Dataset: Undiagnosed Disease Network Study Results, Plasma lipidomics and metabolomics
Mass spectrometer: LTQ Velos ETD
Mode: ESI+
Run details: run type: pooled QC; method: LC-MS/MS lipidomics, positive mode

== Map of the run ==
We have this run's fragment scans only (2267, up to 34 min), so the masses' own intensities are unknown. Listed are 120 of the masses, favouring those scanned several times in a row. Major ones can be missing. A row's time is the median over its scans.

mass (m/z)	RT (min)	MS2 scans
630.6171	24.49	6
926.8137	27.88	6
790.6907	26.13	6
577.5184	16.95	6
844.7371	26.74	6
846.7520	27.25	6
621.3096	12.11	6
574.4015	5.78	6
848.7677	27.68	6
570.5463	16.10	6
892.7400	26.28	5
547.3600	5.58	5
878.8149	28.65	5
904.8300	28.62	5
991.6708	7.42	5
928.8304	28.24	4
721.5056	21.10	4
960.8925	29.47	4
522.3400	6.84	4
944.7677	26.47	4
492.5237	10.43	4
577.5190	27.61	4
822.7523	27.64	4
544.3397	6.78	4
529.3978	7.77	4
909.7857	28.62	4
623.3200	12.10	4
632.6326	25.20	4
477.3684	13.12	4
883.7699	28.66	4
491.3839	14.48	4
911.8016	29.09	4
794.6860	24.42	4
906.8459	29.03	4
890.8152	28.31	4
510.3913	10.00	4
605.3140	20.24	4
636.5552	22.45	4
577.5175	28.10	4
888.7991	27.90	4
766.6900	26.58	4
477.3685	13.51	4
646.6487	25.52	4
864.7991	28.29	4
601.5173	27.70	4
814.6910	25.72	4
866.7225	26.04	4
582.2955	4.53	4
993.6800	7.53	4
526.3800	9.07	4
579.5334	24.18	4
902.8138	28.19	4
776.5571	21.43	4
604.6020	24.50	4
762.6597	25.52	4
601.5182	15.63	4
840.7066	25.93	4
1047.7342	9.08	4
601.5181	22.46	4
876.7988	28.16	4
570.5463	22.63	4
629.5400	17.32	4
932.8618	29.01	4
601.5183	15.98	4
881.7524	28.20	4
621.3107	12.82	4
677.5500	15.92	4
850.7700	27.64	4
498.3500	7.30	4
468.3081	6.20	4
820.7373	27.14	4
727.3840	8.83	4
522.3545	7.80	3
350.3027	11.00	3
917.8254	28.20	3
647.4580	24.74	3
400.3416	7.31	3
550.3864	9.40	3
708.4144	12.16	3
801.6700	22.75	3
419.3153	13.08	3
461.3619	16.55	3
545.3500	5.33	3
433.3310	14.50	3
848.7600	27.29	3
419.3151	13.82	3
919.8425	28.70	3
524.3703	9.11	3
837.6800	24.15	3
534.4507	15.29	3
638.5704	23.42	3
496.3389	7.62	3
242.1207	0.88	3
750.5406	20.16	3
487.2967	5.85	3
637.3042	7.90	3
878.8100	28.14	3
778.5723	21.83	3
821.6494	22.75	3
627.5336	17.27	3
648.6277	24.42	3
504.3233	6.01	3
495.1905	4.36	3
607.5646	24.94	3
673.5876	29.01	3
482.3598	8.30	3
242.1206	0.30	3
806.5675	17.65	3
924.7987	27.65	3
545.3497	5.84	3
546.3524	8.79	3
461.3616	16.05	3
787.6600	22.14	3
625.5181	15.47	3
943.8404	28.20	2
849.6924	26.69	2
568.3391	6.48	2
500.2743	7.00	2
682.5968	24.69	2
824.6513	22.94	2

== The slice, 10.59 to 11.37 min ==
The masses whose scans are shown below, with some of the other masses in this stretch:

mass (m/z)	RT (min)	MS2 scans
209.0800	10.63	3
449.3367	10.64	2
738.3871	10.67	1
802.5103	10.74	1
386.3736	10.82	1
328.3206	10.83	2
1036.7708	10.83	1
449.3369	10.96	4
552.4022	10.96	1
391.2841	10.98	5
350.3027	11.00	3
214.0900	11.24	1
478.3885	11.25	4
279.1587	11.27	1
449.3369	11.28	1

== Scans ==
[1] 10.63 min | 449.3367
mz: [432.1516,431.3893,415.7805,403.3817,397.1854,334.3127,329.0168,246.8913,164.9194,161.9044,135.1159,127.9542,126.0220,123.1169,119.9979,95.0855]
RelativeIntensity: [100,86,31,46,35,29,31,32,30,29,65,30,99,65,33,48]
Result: Best ion formula, uncertain: C26H45N2O4+. This scan alone may not settle the call.

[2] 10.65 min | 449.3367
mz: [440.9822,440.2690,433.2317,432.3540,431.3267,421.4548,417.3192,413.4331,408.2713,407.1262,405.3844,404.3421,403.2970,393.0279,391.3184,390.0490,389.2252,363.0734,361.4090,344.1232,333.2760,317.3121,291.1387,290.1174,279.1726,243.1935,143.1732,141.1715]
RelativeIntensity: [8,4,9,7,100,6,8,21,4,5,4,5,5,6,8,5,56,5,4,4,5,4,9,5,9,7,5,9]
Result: Best ion formula, uncertain: C26H45N2O4+. Confidence 0.80.
Peak formulas, by exact mass: 431.3267: C26H43N2O3+ (H2O lost)

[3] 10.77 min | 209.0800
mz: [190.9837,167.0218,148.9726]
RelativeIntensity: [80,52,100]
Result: Best ion formula, uncertain: C11H13O4+. This scan alone may not settle the call. Much of the strong signal is not assigned to this ion.

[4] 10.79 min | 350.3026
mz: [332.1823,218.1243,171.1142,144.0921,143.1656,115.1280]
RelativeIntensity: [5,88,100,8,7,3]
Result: The ion is C20H41NNaO2+. Another ion of the same compound would help confirm this. Confidence 0.97.

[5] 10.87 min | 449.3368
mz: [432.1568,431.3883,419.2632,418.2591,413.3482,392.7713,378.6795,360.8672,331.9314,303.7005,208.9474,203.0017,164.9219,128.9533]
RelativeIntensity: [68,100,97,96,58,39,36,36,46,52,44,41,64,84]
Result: Best ion formula, uncertain: C26H45N2O4+. This scan alone may not settle the call.

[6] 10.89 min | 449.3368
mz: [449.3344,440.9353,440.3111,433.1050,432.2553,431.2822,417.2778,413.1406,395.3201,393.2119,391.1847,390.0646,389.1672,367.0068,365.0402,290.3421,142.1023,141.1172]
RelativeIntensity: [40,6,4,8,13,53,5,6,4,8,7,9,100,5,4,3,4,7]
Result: Best ion formula, uncertain: C26H45N2O4+. This scan alone may not settle the call. Much of the strong signal is not assigned to this ion.

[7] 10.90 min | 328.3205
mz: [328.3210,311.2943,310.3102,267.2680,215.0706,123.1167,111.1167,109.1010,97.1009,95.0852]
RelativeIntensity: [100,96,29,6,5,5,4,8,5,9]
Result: [M+H]+ of C20H41NO2; probably NAE 18:0, CCCCCCCCCCCCCCCCCC(=O)NCCO or a near isomer. Confidence 0.70. Class: Organonitrogen compounds.
Peak formulas, by exact mass: 95.0852: C7H11+; 97.1009: C7H13+; 109.1010: C8H13+; 123.1167: C9H15+; 267.2680: C18H35O+ (C2H7NO lost); 310.3102: C20H40NO+ (H2O lost); 311.2943: C20H39O2+ (NH3 lost); 328.3210: C20H42NO2+ precursor

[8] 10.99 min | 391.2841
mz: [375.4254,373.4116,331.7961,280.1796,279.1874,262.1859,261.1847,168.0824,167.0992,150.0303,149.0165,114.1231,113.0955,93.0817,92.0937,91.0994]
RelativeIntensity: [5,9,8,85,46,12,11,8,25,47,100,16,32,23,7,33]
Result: The ion is C24H39O4+. This scan alone may not settle the call. Much of the strong signal is not assigned to this ion.

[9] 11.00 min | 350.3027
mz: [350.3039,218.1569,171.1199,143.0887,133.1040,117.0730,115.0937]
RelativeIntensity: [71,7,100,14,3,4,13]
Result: Best ion formula, uncertain: C20H41NNaO2+. Another ion of the same compound would help confirm this. Much of the strong signal is not assigned to this ion.

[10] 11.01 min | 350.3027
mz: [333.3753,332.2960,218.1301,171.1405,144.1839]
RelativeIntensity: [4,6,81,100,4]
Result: The ion is C20H41NNaO2+. Another ion of the same compound would help confirm this. Much of the strong signal is not assigned to this ion.

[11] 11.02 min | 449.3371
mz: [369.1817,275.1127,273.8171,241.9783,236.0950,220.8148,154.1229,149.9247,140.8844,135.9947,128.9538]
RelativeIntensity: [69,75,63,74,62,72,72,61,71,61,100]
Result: Best ion formula, uncertain: C26H45N2O4+. This scan alone may not settle the call.

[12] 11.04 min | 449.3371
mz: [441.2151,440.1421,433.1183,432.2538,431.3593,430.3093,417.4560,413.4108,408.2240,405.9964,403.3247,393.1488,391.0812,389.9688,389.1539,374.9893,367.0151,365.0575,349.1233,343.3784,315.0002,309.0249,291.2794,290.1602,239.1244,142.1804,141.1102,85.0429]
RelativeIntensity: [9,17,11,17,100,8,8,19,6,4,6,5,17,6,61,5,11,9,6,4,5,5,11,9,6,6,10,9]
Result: Best ion formula, uncertain: C26H45N2O4+. This scan alone may not settle the call. Much of the strong signal is not assigned to this ion.

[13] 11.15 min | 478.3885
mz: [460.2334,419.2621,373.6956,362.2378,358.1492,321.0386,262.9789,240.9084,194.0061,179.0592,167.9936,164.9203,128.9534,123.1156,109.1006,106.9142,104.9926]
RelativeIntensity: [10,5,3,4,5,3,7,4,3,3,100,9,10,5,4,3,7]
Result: Best ion formula, uncertain: C29H52NO4+. This scan alone may not settle the call. Much of the strong signal is not assigned to this ion.

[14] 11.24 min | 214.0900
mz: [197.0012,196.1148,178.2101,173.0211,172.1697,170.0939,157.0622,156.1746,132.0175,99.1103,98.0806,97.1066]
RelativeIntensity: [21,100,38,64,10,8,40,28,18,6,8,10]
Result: No formula scored well. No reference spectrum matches.

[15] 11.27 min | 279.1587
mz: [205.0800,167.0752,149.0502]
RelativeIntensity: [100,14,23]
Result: The ion is C16H23O4+. This scan alone may not settle the call. Much of the strong signal is not assigned to this ion.

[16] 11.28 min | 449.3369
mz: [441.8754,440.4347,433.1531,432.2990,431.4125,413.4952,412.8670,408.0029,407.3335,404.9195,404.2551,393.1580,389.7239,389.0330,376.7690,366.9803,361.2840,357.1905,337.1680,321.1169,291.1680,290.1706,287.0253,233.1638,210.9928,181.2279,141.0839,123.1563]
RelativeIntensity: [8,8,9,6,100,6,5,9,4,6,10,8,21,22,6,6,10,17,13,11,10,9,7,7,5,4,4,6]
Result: Best ion formula, uncertain: C26H45N2O4+. This scan alone may not settle the call. Much of the strong signal is not assigned to this ion.

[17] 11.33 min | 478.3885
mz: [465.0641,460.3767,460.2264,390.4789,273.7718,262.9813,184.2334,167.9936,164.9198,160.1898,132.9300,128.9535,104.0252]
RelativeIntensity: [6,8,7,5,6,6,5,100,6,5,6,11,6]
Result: Best ion formula, uncertain: C29H52NO4+. This scan alone may not settle the call. Much of the strong signal is not assigned to this ion.

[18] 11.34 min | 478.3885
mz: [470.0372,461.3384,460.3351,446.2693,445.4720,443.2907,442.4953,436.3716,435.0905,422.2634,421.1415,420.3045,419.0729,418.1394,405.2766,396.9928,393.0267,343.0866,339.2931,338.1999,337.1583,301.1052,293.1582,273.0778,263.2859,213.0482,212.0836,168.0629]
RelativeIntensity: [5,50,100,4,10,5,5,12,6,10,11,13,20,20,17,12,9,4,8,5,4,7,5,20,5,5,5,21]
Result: Best ion formula, uncertain: C29H52NO4+. This scan alone may not settle the call. Much of the strong signal is not assigned to this ion.

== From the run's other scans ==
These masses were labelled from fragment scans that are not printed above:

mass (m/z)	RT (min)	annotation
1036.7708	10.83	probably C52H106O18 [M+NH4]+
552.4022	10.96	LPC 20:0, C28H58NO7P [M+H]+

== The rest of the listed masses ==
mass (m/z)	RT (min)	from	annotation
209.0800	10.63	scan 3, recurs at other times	tentatively C11H13O4+ (the spectrum may be mixed) (perhaps background, or a peak's tail)
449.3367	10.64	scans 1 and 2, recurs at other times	tentatively C26H45N2O4+ (perhaps background, or a peak's tail)
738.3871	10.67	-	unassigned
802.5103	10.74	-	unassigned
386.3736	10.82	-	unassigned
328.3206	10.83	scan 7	likely NAE 18:0 or an isomer, C20H41NO2 [M+H]+
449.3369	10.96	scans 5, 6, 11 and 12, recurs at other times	tentatively C26H45N2O4+ (perhaps background, or a peak's tail)
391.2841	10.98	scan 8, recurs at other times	probably C24H39O4+ (the spectrum may be mixed) (perhaps background, or a peak's tail)
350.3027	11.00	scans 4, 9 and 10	probably C20H41NNaO2+
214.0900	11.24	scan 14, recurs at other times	unassigned (perhaps background, or a peak's tail)
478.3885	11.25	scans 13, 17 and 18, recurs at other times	tentatively C29H52NO4+ (the spectrum may be mixed) (perhaps background, or a peak's tail)
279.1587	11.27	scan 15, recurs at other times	probably C16H23O4+ (the spectrum may be mixed) (perhaps background, or a peak's tail)
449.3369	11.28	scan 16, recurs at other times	tentatively C26H45N2O4+ (the spectrum may be mixed) (perhaps background, or a peak's tail)